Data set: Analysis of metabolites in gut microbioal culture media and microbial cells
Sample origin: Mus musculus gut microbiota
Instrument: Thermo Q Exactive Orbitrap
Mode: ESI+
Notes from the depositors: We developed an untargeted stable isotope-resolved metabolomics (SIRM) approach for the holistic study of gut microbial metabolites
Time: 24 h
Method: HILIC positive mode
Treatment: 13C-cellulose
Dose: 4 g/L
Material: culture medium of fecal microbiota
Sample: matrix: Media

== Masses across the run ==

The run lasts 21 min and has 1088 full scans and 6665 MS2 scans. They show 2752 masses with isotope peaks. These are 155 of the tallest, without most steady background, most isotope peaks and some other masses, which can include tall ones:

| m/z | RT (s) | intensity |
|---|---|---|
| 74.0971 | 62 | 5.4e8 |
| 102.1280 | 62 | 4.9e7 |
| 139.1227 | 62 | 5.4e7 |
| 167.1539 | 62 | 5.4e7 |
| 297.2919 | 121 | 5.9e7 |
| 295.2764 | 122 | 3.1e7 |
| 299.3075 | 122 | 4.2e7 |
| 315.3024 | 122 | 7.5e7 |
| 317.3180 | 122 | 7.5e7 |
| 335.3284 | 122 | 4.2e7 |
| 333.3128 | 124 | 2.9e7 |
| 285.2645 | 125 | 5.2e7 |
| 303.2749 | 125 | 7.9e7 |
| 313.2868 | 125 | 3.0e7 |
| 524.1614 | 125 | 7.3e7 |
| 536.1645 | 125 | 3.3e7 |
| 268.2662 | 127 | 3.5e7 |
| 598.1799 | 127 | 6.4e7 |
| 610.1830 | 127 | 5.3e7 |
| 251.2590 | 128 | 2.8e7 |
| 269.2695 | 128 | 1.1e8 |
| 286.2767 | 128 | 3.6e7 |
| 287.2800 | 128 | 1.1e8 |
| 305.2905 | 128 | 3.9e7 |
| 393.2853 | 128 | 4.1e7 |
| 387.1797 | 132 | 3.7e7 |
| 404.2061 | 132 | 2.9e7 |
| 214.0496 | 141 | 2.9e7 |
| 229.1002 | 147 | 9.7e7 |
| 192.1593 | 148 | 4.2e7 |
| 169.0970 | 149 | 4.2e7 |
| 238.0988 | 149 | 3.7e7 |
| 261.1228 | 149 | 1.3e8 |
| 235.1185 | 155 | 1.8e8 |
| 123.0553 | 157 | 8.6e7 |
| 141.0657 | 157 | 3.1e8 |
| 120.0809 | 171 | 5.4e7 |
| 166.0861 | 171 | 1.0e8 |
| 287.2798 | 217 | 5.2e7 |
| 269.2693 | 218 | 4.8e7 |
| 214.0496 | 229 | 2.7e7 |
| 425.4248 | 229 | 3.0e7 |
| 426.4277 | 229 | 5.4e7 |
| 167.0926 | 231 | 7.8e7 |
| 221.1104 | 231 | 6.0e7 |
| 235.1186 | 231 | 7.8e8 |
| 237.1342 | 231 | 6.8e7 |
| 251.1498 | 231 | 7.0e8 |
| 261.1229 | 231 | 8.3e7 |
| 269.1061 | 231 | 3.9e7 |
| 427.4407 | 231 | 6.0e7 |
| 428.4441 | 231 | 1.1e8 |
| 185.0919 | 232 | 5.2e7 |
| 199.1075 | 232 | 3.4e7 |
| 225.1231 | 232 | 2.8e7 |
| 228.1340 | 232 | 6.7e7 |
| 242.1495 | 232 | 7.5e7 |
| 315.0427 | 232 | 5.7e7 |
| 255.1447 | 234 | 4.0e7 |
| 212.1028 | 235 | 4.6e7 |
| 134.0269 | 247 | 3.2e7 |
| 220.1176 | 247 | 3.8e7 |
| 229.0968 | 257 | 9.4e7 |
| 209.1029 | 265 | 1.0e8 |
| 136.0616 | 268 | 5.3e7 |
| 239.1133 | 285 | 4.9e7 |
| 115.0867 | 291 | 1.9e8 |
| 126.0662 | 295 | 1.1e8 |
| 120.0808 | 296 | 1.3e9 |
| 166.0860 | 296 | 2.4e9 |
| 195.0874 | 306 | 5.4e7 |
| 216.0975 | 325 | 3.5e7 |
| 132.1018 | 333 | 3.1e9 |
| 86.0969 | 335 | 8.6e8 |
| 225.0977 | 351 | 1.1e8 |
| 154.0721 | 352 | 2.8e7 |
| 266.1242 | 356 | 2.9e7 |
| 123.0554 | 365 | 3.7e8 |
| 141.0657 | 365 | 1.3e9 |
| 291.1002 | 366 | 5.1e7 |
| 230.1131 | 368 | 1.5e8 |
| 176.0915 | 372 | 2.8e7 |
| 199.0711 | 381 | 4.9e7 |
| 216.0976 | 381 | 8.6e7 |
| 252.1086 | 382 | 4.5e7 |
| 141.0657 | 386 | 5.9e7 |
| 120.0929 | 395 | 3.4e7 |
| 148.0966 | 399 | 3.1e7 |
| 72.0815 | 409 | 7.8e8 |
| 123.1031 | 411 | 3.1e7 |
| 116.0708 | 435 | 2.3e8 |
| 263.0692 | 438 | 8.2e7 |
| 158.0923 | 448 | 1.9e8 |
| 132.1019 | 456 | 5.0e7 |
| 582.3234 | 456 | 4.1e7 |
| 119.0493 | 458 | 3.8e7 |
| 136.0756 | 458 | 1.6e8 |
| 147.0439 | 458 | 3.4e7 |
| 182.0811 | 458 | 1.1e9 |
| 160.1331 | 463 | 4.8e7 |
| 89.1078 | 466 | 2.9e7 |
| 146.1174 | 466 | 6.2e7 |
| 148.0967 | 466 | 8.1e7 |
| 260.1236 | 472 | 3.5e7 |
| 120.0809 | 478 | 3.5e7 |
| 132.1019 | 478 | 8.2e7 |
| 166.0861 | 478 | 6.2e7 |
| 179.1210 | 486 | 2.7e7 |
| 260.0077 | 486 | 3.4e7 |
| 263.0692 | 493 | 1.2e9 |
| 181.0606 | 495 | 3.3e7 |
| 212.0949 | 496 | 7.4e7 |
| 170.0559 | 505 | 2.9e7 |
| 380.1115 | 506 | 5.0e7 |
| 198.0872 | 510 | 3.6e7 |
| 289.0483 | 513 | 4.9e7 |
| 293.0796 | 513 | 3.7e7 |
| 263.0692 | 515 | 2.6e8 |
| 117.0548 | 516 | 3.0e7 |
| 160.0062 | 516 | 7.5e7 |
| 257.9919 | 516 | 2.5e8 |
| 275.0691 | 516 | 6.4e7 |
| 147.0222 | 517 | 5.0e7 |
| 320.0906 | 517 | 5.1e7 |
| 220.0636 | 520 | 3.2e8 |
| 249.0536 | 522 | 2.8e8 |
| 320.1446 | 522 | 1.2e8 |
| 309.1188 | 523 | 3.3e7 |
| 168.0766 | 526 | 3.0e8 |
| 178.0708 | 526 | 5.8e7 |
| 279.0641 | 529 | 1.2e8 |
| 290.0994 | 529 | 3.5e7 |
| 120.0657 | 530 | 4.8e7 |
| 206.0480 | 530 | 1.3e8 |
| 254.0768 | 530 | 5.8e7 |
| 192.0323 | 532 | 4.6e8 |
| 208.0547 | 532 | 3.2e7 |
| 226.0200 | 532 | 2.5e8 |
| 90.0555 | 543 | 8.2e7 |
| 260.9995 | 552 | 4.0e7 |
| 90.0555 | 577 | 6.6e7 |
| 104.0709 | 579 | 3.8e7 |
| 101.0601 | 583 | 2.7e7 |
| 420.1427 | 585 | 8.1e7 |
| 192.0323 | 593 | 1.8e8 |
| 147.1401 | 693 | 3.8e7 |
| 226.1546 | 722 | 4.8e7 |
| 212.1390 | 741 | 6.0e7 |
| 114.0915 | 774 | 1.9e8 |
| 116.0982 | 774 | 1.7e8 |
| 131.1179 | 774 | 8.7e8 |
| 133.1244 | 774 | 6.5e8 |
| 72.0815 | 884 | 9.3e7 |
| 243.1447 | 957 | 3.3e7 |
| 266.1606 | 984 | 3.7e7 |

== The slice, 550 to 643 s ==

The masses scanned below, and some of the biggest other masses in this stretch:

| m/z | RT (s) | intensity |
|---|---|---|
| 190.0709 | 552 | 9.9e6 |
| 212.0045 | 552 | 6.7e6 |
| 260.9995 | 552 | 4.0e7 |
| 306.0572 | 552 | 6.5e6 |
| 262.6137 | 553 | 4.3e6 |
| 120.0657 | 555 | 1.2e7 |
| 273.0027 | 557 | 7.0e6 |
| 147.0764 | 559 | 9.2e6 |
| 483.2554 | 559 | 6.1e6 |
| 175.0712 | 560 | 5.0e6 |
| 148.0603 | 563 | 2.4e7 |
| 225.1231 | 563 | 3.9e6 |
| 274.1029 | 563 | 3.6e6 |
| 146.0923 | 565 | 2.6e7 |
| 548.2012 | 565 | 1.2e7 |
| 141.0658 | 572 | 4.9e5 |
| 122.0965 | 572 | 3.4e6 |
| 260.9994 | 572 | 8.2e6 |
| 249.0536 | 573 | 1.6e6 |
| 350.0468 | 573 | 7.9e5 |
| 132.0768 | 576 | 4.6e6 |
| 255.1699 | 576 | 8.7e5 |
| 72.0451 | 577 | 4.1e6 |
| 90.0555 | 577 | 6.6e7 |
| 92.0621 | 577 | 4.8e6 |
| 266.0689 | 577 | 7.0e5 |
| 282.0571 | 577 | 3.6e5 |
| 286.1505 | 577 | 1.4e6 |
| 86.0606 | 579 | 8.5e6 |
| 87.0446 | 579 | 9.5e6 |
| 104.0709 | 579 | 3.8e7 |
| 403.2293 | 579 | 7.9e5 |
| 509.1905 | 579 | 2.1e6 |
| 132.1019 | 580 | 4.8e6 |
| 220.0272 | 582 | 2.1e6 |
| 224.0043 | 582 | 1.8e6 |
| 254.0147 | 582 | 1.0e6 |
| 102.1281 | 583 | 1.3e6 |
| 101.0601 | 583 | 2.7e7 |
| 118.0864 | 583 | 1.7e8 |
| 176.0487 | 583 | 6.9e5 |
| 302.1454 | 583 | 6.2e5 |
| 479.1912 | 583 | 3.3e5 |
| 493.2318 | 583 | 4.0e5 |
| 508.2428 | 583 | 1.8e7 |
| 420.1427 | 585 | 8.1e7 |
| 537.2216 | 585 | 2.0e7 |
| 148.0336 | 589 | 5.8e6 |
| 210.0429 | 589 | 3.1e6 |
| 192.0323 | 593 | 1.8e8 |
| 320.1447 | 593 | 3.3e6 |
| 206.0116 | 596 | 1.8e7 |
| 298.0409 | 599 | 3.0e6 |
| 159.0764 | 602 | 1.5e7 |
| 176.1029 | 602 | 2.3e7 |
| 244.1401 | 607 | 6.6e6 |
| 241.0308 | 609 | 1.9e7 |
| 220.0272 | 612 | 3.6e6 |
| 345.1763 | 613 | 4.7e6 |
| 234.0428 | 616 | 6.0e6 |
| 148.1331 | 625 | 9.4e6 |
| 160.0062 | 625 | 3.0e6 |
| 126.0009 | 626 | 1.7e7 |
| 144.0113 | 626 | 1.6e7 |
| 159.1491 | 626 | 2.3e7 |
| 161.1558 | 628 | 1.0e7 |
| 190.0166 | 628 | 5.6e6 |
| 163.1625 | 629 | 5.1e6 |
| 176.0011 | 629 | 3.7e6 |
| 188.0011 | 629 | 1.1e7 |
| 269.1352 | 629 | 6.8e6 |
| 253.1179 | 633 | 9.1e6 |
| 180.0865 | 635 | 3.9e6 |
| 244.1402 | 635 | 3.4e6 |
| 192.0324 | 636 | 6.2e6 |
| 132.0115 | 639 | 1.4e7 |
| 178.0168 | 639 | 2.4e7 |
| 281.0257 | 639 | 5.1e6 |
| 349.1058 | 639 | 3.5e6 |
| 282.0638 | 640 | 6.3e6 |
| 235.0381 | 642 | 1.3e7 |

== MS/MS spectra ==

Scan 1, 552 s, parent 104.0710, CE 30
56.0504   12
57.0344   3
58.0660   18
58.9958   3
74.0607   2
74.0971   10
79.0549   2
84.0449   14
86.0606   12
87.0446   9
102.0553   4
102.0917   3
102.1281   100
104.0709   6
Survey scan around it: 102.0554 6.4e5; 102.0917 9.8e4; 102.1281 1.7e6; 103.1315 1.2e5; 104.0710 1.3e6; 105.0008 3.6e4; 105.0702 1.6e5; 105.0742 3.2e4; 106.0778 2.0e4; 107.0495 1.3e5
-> Best ion formula, uncertain: C4H10NO2+. Some main peaks are unassigned, so the spectrum may be mixed.

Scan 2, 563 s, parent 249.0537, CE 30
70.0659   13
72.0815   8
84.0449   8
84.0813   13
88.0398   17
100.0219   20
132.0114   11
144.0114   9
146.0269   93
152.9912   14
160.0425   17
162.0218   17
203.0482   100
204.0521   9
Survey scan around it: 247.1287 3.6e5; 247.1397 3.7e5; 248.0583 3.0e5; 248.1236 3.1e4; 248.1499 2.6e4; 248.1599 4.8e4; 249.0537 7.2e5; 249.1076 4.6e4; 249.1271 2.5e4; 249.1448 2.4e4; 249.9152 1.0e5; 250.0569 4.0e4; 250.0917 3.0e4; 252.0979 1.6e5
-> Likely formula C8H12N2O5S ([M+H]+, ion C8H13N2O5S+). Likely class: Carboxylic acids and derivatives.
Possible structures for C8H12N2O5S [M+H]+ (probability): O=C(O)CNC(=O)C1CSCC(C(=O)O)N1 (in silico): 0.13; CC(N)C(=O)C1(C(=O)O)NC(C(=O)O)CS1: 0.07; CC1(C(=O)O)NC(C(=O)NCC(=O)O)CS1 (in silico): 0.05; none of these: 0.75
Annotated peaks: m/z 203.0482 C7H11N2O3S+ (CH2O2 lost); m/z 162.0218 C5H8NO3S+ (C3H5NO2 lost); m/z 160.0425 C6H10NO2S+ (C2H3NO3 lost); m/z 146.0269 C5H8NO2S+; m/z 144.0114 C5H6NO2S+; m/z 132.0114 C4H6NO2S+; m/z 100.0219 C4H6NS+; m/z 88.0398 C3H6NO2+; m/z 84.0813 C5H10N+; m/z 84.0449 C4H6NO+; m/z 72.0815 C4H10N+; m/z 70.0659 C4H8N+

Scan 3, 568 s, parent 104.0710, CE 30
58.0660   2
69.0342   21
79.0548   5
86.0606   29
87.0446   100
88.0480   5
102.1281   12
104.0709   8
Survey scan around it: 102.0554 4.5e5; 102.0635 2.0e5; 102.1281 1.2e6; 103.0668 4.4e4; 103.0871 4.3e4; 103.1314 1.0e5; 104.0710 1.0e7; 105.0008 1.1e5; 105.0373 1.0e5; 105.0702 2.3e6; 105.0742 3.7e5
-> Neutral formula C4H9NO2 ([M+H]+); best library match gamma-Aminobutyric acid, SMILES C(=O)(O)CCCN. Ambiguous: 3-aminoisobutanoic acid (CC(CN)C(=O)O) fits too.
Annotated peaks: m/z 104.0709 precursor; m/z 87.0446 C4H7O2+ (NH3 lost); m/z 86.0606 C4H8NO+ (H2O lost); m/z 69.0342 C4H5O+ (H2O + NH3 lost)

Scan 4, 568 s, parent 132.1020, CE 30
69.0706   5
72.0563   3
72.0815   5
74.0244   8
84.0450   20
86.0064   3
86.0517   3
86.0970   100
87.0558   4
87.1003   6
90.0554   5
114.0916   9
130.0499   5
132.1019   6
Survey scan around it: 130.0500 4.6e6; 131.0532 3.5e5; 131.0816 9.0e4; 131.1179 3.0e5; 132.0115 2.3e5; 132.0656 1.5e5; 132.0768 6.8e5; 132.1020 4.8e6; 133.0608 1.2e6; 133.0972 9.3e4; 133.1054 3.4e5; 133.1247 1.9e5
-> Likely formula C6H13NO2 ([M+H]+, ion C6H14NO2+). Likely class: Carboxylic acids and derivatives.
Possible structures for C6H13NO2 [M+H]+ (probability): Leucine, CC(C)CC(N)C(=O)O: 0.31; Isoleucine, CCC(C)C(N)C(=O)O: 0.05; none of these: 0.64
Annotated peaks: m/z 132.1019 precursor; m/z 114.0916 C6H12NO+ (H2O lost); m/z 90.0554 C3H8NO2+ (C3H6 lost); m/z 86.0970 C5H12N+ (CH2O2 lost); m/z 84.0450 C4H6NO+; m/z 74.0244 C2H4NO2+ (C4H10 lost); m/z 72.0815 C4H10N+ (C2H4O2 lost); m/z 69.0706 C5H9+ (CH5NO2 lost)

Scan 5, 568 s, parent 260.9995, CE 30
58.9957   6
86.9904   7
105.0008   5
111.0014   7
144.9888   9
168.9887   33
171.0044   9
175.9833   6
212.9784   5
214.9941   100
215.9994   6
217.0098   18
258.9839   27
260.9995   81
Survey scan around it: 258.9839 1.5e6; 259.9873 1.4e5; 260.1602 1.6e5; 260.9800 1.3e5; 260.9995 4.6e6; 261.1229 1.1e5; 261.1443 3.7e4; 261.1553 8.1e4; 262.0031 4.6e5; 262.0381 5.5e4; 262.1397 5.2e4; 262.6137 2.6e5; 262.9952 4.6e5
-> Formula only (level 4): ion C8H9N2O4S2+; adduct uncertain.
Annotated peaks: m/z 260.9995 precursor; m/z 217.0098 C7H9N2O2S2+ (CO2 lost); m/z 214.9941 C7H7N2O2S2+ (CH2O2 lost); m/z 212.9784 C7H5N2O2S2+ (CH4O2 lost); m/z 175.9833 C5H6NO2S2+ (C3H3NO2 lost); m/z 171.0044 C6H7N2S2+ (C2H2O4 lost); m/z 168.9887 C6H5N2S2+ (C2H4O4 lost); m/z 144.9888 C4H5N2S2+; m/z 111.0014 C4H3N2S+; m/z 105.0008 C3H5O2S+; m/z 86.9904 C3H3OS+; m/z 58.9957 C2H3S+

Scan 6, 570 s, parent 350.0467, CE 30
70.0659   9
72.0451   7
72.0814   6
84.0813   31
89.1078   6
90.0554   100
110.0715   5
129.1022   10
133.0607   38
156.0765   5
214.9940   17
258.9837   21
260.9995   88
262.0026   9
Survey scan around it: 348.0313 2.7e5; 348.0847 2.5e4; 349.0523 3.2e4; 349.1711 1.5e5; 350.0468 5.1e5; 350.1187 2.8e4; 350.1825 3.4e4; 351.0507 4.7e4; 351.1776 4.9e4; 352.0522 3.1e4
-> Losses from the precursor: C3H9NO2 to 258.9837. Small ions: 129.1022 C6H13N2O+, 110.0715 C5H8N3+, 90.0554 C3H8NO2+, 89.1078 C4H13N2+, 84.0813 C5H10N+, 72.0814 C4H10N+, 72.0451 C3H6NO+, 70.0659 C4H8N+. Candidate ion formulas, none certain: C11H16N3O6S2+, score 0.14; C13H13N5O3PS+, score 0.11.

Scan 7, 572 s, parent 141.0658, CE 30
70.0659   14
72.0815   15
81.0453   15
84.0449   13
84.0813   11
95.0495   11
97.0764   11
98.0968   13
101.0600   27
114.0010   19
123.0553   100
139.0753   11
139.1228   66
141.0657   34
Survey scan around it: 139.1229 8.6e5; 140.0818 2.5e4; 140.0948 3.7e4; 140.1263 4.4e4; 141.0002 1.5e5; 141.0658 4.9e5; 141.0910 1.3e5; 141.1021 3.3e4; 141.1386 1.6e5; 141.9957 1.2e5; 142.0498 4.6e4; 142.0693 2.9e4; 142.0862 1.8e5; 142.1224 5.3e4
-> Likely formula C6H8N2O2 ([M+H]+, ion C6H9N2O2+).
Possible structures for C6H8N2O2 [M+H]+ (probability): imidazole propionate, O=C(O)CCc1c[nH]cn1: 0.18; none of these: 0.82
Annotated peaks: m/z 141.0657 precursor; m/z 123.0553 C6H7N2O+ (H2O lost); m/z 101.0600 C5H9O2+ (CN2 lost); m/z 97.0764 C5H9N2+ (CO2 lost); m/z 84.0449 C4H6NO+ (C2H3NO lost); m/z 81.0453 C4H5N2+ (C2H4O2 lost); m/z 70.0659 C4H8N+ (C2HNO2 lost)

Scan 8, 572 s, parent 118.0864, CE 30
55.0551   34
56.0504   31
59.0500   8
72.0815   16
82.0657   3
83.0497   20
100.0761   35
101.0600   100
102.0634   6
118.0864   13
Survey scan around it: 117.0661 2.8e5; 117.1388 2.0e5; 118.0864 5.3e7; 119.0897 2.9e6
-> [M+H]+ of C5H11NO2. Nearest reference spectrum 5-aminopentanoate, NCCCCC(=O)O; the fit is partial, so an isomer is as likely. Ambiguous: 3-Amino-2,2-dimethylpropanoic acid (CC(C)(CN)C(=O)O) fits too. (Organic acids and derivatives / Carboxylic acids and derivatives).
Annotated peaks: m/z 118.0864 precursor; m/z 101.0600 C5H9O2+ (NH3 lost); m/z 100.0761 C5H10NO+ (H2O lost); m/z 83.0497 C5H7O+ (H2O + NH3 lost); m/z 82.0657 C5H8N+ (2 H2O lost); m/z 72.0815 C4H10N+ (CH2O2 lost); m/z 59.0500 C3H7O+ (C2H5NO lost); m/z 56.0504 C3H6N+ (C2H6O2 lost); m/z 55.0551 C4H7+ (CH5NO2 lost)

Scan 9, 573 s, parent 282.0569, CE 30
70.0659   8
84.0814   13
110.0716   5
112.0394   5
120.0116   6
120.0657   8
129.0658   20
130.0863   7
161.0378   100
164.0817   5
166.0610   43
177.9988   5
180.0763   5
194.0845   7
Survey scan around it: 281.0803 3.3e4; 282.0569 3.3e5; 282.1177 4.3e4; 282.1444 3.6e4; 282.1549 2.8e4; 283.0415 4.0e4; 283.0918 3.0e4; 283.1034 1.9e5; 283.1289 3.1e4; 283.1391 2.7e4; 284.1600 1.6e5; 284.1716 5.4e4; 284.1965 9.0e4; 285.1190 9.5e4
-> Small ions: 130.0863 C6H12NO2+, 120.0657 C4H10NO3+, 112.0394 C5H6NO2+, 84.0814 C5H10N+, 70.0659 C4H8N+. Candidate ion formulas, none certain: C8H16N3O4S2+, score 0.19.

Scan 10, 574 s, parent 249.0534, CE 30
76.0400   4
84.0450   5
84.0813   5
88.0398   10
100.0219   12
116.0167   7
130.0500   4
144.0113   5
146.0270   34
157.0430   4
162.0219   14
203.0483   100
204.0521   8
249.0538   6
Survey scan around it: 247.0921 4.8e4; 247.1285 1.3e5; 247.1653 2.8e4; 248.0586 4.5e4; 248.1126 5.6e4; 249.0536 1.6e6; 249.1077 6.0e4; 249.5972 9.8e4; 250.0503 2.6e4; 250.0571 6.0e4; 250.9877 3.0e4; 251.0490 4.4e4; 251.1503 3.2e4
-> Likely formula C8H12N2O5S ([M+H]+, ion C8H13N2O5S+). Likely class: Carboxylic acids and derivatives.
Possible structures for C8H12N2O5S [M+H]+ (probability): CC1(C(=O)O)NC(C(=O)NCC(=O)O)CS1 (in silico): 0.17; O=C(O)CNC(=O)C1CSCC(C(=O)O)N1 (in silico): 0.03; none of these: 0.80
Annotated peaks: m/z 249.0538 precursor; m/z 203.0483 C7H11N2O3S+ (CH2O2 lost); m/z 162.0219 C5H8NO3S+ (C3H5NO2 lost); m/z 146.0270 C5H8NO2S+; m/z 144.0113 C5H6NO2S+; m/z 116.0167 C4H6NOS+; m/z 100.0219 C4H6NS+; m/z 88.0398 C3H6NO2+; m/z 84.0813 C5H10N+; m/z 84.0450 C4H6NO+; m/z 76.0400 C2H6NO2+

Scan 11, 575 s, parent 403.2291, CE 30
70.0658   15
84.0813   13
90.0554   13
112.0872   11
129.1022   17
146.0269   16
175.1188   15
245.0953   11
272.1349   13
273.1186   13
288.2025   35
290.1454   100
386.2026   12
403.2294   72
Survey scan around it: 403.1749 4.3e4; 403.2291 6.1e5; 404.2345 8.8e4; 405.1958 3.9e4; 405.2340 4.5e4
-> Likely formula C16H30N6O6 ([M+H]+, ion C16H31N6O6+).
Possible structures for C16H30N6O6 [M+H]+ (probability): isoleucylaspartylarginine, CCC(C)C(N)C(=O)NC(CC(=O)O)C(=O)NC(CCCN=C(N)N)C(=O)O: 0.37; leucylaspartylarginine, CC(C)CC(N)C(=O)NC(CC(=O)O)C(=O)NC(CCCN=C(N)N)C(=O)O: 0.10; Asp-Arg-Ile, CCC(C)C(NC(=O)C(CCCN=C(N)N)NC(=O)C(N)CC(=O)O)C(=O)O: 0.06; Ile-Arg-Asp, CCC(C)C(N)C(=O)NC(CCCN=C(N)N)C(=O)NC(CC(=O)O)C(=O)O: 0.05; aspartylleucylarginine, CC(C)CC(NC(=O)C(N)CC(=O)O)C(=O)NC(CCCN=C(N)N)C(=O)O: 0.03; none of these: 0.39
Annotated peaks: m/z 403.2294 precursor; m/z 386.2026 C16H28N5O6+ (NH3 lost); m/z 290.1454 C10H20N5O5+; m/z 288.2025 C12H26N5O3+; m/z 273.1186 C10H17N4O5+; m/z 272.1349 C10H18N5O4+; m/z 175.1188 C6H15N4O2+; m/z 129.1022 C6H13N2O+; m/z 112.0872 C5H10N3+; m/z 90.0554 C3H8NO2+; m/z 84.0813 C5H10N+; m/z 70.0658 C4H8N+

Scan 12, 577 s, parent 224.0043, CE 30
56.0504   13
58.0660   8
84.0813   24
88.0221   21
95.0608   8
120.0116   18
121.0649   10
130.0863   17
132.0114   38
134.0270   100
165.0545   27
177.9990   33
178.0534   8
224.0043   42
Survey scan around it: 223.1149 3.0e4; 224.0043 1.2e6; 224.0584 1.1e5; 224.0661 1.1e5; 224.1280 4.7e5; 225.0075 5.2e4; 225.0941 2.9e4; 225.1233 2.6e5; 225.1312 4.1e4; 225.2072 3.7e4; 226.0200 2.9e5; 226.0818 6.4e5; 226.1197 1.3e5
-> Likely formula C6H9NO4S2 ([M+H]+, ion C6H10NO4S2+). Likely class: Carboxylic acids and derivatives.
Possible structures for C6H11NO5S2 [M+H-H2O]+ (probability): 3-Mercaptolactate-cysteine disulfide, NC(CSSCC(O)C(=O)O)C(=O)O: 0.14; none of these: 0.86
Annotated peaks: m/z 224.0043 precursor; m/z 177.9990 C5H8NO2S2+ (CH2O2 lost); m/z 134.0270 C4H8NO2S+ (C2H2O2S lost); m/z 132.0114 C4H6NO2S+ (C2H4O2S lost); m/z 120.0116 C3H6NO2S+; m/z 88.0221 C3H6NS+; m/z 84.0813 C5H10N+; m/z 58.0660 C3H8N+; m/z 56.0504 C3H6N+

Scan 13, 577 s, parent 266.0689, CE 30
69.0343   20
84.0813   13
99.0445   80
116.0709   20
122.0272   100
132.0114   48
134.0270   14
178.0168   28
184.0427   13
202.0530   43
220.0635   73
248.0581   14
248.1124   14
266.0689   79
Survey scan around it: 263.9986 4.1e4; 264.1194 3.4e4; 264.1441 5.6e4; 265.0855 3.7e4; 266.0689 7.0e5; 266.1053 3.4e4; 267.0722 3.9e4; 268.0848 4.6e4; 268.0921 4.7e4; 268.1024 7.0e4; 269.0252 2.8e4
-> [M+H]+ of C9H15NO6S; best candidate, uncertain: O=C(O)CCCC(NC(CS)C(=O)O)C(=O)O.
Possible structures for C9H15NO6S [M+H]+ (probability): O=C(O)CCCC(NC(CS)C(=O)O)C(=O)O: 0.50; CC(C)(C(=O)O)C(O)C(=O)NC(CS)C(=O)O (in silico): 0.03; none of these: 0.47
Annotated peaks: m/z 266.0689 precursor; m/z 248.0581 C9H14NO5S+ (H2O lost); m/z 220.0635 C8H14NO4S+ (CH2O2 lost); m/z 202.0530 C8H12NO3S+ (CH2O2 + H2O lost); m/z 184.0427 C8H10NO2S+; m/z 178.0168 C5H8NO4S+ (C4H8O2 lost); m/z 134.0270 C4H8NO2S+; m/z 132.0114 C4H6NO2S+; m/z 122.0272 C3H8NO2S+; m/z 116.0709 C5H10NO2+; m/z 99.0445 C5H7O2+; m/z 84.0813 C5H10N+; m/z 69.0343 C4H5O+

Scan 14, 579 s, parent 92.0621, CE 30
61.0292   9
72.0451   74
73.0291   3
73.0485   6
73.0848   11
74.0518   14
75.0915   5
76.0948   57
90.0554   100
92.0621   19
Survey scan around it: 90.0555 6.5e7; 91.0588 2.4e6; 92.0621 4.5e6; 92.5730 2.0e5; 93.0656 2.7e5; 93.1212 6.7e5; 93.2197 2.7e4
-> Losses from the precursor: H2O to 74.0518.

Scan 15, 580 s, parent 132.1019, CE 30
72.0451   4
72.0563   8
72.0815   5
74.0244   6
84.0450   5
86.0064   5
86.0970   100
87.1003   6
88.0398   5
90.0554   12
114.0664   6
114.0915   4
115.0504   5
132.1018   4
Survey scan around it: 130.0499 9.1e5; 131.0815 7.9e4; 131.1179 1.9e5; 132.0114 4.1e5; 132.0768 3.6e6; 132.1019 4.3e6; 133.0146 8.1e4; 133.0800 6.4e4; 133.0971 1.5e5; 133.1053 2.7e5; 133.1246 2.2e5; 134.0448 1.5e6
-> Likely formula C6H13NO2 ([M+H]+, ion C6H14NO2+).
Possible structures for C6H13NO2 [M+H]+ (probability): 2-(propylamino)propanoic acid, CCCNC(C)C(=O)O: 0.09; Leucine, CC(C)CC(N)C(=O)O: 0.09; none of these: 0.82
Annotated peaks: m/z 132.1018 precursor; m/z 90.0554 C3H8NO2+ (C3H6 lost); m/z 88.0398 C3H6NO2+ (C3H8 lost); m/z 86.0970 C5H12N+ (CH2O2 lost); m/z 84.0450 C4H6NO+; m/z 74.0244 C2H4NO2+ (C4H10 lost); m/z 72.0815 C4H10N+ (C2H4O2 lost)

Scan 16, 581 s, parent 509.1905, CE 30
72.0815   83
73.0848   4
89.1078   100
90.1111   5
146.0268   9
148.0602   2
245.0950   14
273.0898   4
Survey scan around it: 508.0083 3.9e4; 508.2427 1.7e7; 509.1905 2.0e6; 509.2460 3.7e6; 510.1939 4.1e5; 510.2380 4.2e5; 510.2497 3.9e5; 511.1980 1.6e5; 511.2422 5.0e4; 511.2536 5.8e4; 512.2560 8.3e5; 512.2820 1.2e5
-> Small ions: 89.1078 C4H13N2+, 72.0815 C4H10N+. The spectrum may be mixed.

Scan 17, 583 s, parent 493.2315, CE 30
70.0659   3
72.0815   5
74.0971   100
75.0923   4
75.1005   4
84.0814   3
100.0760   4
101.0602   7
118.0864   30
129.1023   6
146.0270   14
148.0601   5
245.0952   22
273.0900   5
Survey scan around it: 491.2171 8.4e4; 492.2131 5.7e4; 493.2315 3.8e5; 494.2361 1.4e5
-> Small ions: 129.1023 C6H13N2O+, 118.0864 C5H12NO2+, 101.0602 C5H9O2+, 74.0971 C4H12N+, 72.0815 C4H10N+.

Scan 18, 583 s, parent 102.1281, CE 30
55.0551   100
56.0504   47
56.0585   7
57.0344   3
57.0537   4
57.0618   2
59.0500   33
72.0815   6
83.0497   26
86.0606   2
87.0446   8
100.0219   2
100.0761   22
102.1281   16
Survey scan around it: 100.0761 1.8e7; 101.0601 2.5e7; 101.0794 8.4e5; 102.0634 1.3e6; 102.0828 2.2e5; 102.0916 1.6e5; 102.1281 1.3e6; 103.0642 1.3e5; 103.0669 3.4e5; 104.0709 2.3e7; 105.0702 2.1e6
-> Best ion formula, uncertain: C6H16N+. This spectrum alone may not be enough to confirm it. The spectrum may be mixed.

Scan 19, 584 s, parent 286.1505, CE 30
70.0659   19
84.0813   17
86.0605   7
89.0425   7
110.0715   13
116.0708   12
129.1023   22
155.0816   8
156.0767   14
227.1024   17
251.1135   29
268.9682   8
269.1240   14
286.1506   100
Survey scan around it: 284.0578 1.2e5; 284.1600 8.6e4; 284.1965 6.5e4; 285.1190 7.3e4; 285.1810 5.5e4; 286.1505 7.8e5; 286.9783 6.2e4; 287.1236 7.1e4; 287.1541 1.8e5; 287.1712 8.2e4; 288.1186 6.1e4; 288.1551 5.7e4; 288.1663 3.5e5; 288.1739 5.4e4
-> Best ion formula, uncertain: C11H20N5O4+. Likely class: Carboxylic acids and derivatives.
Annotated peaks: m/z 286.1506 precursor; m/z 269.1240 C11H17N4O4+ (NH3 lost); m/z 251.1135 C11H15N4O3+ (H2O + NH3 lost); m/z 227.1024 C10H15N2O4+ (CH5N3 lost); m/z 156.0767 C6H10N3O2+; m/z 155.0816 C7H11N2O2+; m/z 129.1023 C6H13N2O+; m/z 116.0708 C5H10NO2+; m/z 110.0715 C5H8N3+; m/z 86.0605 C4H8NO+; m/z 84.0813 C5H10N+; m/z 70.0659 C4H8N+

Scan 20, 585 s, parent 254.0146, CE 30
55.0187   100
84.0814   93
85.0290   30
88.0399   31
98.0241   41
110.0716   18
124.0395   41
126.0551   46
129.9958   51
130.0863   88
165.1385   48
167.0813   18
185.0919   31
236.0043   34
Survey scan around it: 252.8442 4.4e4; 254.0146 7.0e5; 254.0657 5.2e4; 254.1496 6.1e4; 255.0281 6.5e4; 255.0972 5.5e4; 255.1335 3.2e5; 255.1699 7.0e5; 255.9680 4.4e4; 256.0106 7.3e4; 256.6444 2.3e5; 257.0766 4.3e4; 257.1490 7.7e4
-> Likely formula C7H11NO5S2 ([M+H]+, ion C7H12NO5S2+).
Annotated peaks: m/z 236.0043 C7H10NO4S2+ (H2O lost); m/z 130.0863 C6H12NO2+; m/z 129.9958 C4H4NO2S+; m/z 126.0551 C6H8NO2+; m/z 124.0395 C6H6NO2+; m/z 98.0241 C4H4NO2+; m/z 88.0399 C3H6NO2+; m/z 85.0290 C4H5O2+; m/z 84.0814 C5H10N+; m/z 55.0187 C3H3O+

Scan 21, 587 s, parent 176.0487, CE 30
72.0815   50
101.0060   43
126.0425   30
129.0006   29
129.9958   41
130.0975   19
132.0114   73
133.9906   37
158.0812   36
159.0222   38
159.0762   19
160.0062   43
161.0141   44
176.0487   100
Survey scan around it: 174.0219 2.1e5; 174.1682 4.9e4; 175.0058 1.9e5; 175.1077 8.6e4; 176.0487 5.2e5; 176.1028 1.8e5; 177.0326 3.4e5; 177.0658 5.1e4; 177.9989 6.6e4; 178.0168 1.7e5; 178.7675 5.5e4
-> Losses from the precursor: NH3 to 159.0222. Small ions: 72.0815 C4H10N+.

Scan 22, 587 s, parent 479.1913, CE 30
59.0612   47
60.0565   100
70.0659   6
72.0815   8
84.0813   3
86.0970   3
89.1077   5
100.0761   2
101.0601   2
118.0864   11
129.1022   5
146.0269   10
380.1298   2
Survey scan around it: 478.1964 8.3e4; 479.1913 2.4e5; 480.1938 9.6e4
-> Small ions: 129.1022 C6H13N2O+, 118.0864 C5H12NO2+, 89.1077 C4H13N2+, 72.0815 C4H10N+, 70.0659 C4H8N+.

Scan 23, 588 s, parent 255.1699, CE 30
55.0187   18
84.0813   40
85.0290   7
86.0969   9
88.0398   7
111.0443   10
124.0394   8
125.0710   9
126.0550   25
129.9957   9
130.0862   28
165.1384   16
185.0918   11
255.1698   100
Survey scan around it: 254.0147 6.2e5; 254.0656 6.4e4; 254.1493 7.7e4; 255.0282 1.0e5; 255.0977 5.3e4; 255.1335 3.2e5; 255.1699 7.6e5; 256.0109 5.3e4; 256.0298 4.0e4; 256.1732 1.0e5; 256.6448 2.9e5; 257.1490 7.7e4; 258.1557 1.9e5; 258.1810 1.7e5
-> Best ion formula, uncertain: C13H23N2O3+.
Annotated peaks: m/z 255.1698 precursor; m/z 185.0918 C8H13N2O3+ (C5H10 lost); m/z 165.1384 C10H17N2+ (C3H6O3 lost); m/z 130.0862 C6H12NO2+; m/z 126.0550 C6H8NO2+; m/z 125.0710 C6H9N2O+; m/z 124.0394 C6H6NO2+; m/z 111.0443 C6H7O2+; m/z 88.0398 C3H6NO2+; m/z 86.0969 C5H12N+; m/z 85.0290 C4H5O2+; m/z 84.0813 C5H10N+; m/z 55.0187 C3H3O+

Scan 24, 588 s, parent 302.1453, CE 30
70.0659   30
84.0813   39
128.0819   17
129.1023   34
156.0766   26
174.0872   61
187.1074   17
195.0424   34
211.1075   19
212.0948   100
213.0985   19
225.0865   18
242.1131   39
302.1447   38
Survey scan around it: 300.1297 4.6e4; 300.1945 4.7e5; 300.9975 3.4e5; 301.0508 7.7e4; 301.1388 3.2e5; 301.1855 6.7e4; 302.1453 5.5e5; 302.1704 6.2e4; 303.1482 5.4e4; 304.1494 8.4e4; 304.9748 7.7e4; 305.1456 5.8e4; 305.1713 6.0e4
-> Small ions: 174.0872 C6H12N3O3+, 156.0766 C6H10N3O2+, 129.1023 C6H13N2O+, 128.0819 C5H10N3O+, 84.0813 C5H10N+, 70.0659 C4H8N+.

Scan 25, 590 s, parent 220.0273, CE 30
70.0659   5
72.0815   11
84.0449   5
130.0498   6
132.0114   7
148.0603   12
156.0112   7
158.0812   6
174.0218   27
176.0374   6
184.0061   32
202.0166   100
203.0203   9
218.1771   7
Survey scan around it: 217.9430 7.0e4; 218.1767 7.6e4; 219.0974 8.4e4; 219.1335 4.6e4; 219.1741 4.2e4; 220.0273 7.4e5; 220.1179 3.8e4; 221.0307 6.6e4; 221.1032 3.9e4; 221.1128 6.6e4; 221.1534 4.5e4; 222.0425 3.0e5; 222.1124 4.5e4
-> Composition C7H10NO5S+; not identified further. Likely class: Carboxylic acids and derivatives.
Possible structures for C7H9NO5S [M+H]+ (probability): O=C(O)CC1SCC(C(=O)O)NC1=O (in silico): 0.09; O=C(O)C=CC(=O)NC(CS)C(=O)O (in silico): 0.04; none of these: 0.87
Annotated peaks: m/z 202.0166 C7H8NO4S+ (H2O lost); m/z 184.0061 C7H6NO3S+ (2 H2O lost); m/z 176.0374 C6H10NO3S+ (CO2 lost); m/z 174.0218 C6H8NO3S+ (CH2O2 lost); m/z 156.0112 C6H6NO2S+ (CH2O2 + H2O lost); m/z 148.0603 C5H10NO4+ (C2OS lost); m/z 132.0114 C4H6NO2S+ (C3H4O3 lost); m/z 130.0498 C5H8NO3+ (C2H2O2S lost); m/z 84.0449 C4H6NO+; m/z 72.0815 C4H10N+; m/z 70.0659 C4H8N+

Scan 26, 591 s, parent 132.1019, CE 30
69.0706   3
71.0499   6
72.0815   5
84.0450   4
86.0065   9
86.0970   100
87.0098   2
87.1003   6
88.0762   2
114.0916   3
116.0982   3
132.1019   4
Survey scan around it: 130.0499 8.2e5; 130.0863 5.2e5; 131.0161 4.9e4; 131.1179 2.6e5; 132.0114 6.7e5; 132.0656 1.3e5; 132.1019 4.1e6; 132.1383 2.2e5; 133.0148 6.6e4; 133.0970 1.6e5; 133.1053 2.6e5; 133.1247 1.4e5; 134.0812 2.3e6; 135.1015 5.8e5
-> Likely formula C6H13NO2 ([M+H]+, ion C6H14NO2+). Likely class: Carboxylic acids and derivatives.
Possible structures for C6H13NO2 [M+H]+ (probability): Leucine, CC(C)CC(N)C(=O)O: 0.30; Isoleucine, CCC(C)C(N)C(=O)O: 0.05; none of these: 0.65
Annotated peaks: m/z 132.1019 precursor; m/z 86.0970 C5H12N+ (CH2O2 lost); m/z 72.0815 C4H10N+ (C2H4O2 lost); m/z 71.0499 C4H7O+ (C2H7NO lost)

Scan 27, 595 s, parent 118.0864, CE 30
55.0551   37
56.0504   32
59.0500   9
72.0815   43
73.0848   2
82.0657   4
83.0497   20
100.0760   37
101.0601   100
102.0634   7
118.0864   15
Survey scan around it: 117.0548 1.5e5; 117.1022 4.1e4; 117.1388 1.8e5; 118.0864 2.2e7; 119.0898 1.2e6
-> Composition C5H12NO2+; not identified further. Likely class: Fatty Acyls.
Annotated peaks: m/z 118.0864 precursor; m/z 101.0601 C5H9O2+ (NH3 lost); m/z 100.0760 C5H10NO+ (H2O lost); m/z 83.0497 C5H7O+ (H2O + NH3 lost); m/z 82.0657 C5H8N+ (2 H2O lost); m/z 72.0815 C4H10N+ (CH2O2 lost); m/z 59.0500 C3H7O+ (C2H5NO lost); m/z 56.0504 C3H6N+ (C2H6O2 lost); m/z 55.0551 C4H7+ (CH5NO2 lost)

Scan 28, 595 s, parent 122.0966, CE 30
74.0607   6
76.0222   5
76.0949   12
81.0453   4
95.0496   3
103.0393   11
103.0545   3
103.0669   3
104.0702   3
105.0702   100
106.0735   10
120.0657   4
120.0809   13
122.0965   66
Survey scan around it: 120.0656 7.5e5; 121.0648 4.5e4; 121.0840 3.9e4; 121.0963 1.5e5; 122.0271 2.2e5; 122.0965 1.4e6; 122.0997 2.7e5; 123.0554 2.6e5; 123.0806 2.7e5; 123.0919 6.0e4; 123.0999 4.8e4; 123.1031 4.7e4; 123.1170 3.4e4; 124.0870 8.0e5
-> Composition C8H12N+; not identified further.
Annotated peaks: m/z 122.0965 precursor; m/z 105.0702 C8H9+ (NH3 lost)

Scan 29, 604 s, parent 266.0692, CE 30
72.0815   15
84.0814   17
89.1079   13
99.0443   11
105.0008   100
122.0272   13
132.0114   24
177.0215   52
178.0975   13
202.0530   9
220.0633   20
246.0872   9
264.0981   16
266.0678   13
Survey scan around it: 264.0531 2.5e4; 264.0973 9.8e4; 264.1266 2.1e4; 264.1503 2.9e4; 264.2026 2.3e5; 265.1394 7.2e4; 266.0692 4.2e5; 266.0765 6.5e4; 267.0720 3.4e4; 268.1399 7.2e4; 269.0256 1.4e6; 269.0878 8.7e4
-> Likely formula C9H15NO6S ([M+H]+, ion C9H16NO6S+).
Possible structures for C9H15NO6S [M+H]+ (probability): O=C(O)CCCC(NC(CS)C(=O)O)C(=O)O: 0.08; CC(NC(CSCCC(=O)O)C(=O)O)C(=O)O (in silico): 0.03; none of these: 0.89
Annotated peaks: m/z 266.0678 precursor; m/z 220.0633 C8H14NO4S+ (CH2O2 lost); m/z 202.0530 C8H12NO3S+ (CH2O2 + H2O lost); m/z 177.0215 C6H9O4S+ (C3H7NO2 lost); m/z 132.0114 C4H6NO2S+; m/z 122.0272 C3H8NO2S+; m/z 105.0008 C3H5O2S+; m/z 99.0443 C5H7O2+; m/z 84.0814 C5H10N+; m/z 72.0815 C4H10N+

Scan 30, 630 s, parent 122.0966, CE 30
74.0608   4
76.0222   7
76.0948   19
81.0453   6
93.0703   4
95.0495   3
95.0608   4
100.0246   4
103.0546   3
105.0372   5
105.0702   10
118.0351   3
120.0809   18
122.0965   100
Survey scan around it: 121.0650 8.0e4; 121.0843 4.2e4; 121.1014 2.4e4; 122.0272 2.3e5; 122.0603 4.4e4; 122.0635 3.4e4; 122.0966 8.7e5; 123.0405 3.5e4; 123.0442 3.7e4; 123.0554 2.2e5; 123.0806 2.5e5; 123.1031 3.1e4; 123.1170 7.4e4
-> Best ion formula, uncertain: C8H12N+. This spectrum alone may not be enough to confirm it.

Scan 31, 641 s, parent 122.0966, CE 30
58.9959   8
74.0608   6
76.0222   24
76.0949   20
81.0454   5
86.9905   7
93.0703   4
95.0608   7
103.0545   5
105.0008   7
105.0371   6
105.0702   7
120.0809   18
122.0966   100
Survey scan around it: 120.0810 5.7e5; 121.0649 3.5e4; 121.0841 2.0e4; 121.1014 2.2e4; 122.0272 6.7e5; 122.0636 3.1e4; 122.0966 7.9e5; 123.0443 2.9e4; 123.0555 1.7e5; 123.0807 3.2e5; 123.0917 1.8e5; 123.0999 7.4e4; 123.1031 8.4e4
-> Best ion formula, uncertain: C8H12N+. Another ion of the same compound would help confirm this.

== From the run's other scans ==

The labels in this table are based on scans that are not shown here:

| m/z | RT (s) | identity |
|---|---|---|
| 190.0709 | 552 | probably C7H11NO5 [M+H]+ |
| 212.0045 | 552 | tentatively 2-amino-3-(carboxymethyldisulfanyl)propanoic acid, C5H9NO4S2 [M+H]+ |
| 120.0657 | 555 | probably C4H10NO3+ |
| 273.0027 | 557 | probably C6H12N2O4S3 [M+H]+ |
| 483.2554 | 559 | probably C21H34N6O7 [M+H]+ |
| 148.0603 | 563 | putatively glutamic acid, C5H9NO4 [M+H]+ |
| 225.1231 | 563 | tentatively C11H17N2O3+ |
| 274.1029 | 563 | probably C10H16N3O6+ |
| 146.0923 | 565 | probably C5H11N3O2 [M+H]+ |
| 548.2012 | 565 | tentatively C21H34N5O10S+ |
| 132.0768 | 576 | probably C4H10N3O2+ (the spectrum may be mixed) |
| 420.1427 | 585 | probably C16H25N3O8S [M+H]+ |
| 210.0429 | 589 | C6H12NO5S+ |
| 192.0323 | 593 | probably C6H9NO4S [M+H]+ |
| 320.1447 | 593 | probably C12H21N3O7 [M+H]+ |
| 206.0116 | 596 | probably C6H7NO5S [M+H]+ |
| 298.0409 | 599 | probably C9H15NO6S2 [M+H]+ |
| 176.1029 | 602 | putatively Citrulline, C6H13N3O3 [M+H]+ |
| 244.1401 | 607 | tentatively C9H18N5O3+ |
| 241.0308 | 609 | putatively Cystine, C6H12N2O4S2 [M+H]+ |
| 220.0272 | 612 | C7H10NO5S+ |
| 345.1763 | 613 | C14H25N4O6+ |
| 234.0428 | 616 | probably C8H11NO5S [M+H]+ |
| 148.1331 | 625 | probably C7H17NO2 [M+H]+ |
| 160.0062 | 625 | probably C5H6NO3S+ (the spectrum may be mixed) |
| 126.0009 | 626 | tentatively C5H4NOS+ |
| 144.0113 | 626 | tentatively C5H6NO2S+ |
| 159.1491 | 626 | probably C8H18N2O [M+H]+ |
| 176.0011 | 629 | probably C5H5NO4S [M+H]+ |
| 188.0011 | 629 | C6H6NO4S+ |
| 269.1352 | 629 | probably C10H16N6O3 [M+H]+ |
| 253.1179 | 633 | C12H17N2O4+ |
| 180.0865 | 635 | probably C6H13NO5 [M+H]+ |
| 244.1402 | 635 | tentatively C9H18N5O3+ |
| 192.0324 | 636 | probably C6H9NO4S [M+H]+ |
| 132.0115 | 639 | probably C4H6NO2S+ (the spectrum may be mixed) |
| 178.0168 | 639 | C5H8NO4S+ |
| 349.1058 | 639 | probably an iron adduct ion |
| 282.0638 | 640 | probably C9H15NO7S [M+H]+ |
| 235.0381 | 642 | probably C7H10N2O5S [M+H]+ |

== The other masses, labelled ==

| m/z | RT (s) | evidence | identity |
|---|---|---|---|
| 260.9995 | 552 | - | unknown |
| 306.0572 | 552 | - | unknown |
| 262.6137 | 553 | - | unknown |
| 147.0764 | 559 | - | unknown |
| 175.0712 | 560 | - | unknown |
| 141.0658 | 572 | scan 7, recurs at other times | probably C6H8N2O2 [M+H]+ (perhaps background, or a peak's tail) |
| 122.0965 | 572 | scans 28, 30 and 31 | C8H12N+ |
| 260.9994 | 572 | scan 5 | C8H9N2O4S2+ |
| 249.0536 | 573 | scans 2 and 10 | probably C8H12N2O5S [M+H]+ |
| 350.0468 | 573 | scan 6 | unknown |
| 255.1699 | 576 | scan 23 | tentatively C13H23N2O3+ |
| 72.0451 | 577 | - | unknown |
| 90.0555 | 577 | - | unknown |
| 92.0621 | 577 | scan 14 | unknown |
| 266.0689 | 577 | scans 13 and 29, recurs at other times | tentatively O=C(O)CCCC(NC(CS)C(=O)O)C(=O)O, C9H15NO6S [M+H]+ (perhaps background, or a peak's tail) |
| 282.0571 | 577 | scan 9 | unknown |
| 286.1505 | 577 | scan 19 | tentatively C11H20N5O4+ |
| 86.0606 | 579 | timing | probably [M+H-H2O]+ of the molecule that gives 104.0709 (putatively gamma-Aminobutyric acid or an isomer) |
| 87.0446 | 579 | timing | probably [M+H-NH3]+ of the molecule that gives 104.0709 (putatively gamma-Aminobutyric acid or an isomer) |
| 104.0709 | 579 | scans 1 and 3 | putatively gamma-Aminobutyric acid or an isomer, C4H9NO2 [M+H]+ |
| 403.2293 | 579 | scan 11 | probably C16H30N6O6 [M+H]+ |
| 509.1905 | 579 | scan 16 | unknown |
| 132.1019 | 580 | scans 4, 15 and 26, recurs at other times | probably C6H13NO2 [M+H]+ (perhaps background, or a peak's tail) |
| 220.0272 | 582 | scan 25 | C7H10NO5S+ |
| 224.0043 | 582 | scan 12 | probably C6H9NO4S2 [M+H]+ |
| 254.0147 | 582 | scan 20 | probably C7H11NO5S2 [M+H]+ |
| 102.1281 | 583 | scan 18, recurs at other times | tentatively C6H16N+ (the spectrum may be mixed) (perhaps background, or a peak's tail) |
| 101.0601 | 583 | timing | probably [M+H-NH3]+ of the molecule that gives 118.0864 (tentatively 5-aminopentanoate or an isomer) |
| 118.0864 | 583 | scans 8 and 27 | tentatively 5-aminopentanoate or an isomer, C5H11NO2 [M+H]+ |
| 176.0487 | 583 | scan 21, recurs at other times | unknown (perhaps background, or a peak's tail) |
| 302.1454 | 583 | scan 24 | unknown |
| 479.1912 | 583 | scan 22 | unknown |
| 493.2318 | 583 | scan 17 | unknown |
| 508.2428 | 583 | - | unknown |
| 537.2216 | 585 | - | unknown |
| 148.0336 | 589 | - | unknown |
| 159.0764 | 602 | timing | probably [M+H-NH3]+ of the molecule that gives 176.1029 (putatively Citrulline) |
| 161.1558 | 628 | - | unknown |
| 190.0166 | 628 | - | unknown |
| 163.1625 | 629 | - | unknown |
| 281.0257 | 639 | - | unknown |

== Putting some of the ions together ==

- At 579 s, 3 masses probably come from one molecule, putatively gamma-Aminobutyric acid or an isomer (C4H9NO2): 104.0709 [M+H]+, 86.0606 [M+H-H2O]+ and 87.0446 [M+H-NH3]+.
- At 583 s, 2 masses probably come from one molecule, tentatively 5-aminopentanoate or an isomer (C5H11NO2): 118.0864 [M+H]+ and 101.0601 [M+H-NH3]+.
- At 602 s, 2 masses probably come from one molecule, putatively Citrulline (C6H13N3O3): 176.1029 [M+H]+ and 159.0764 [M+H-NH3]+.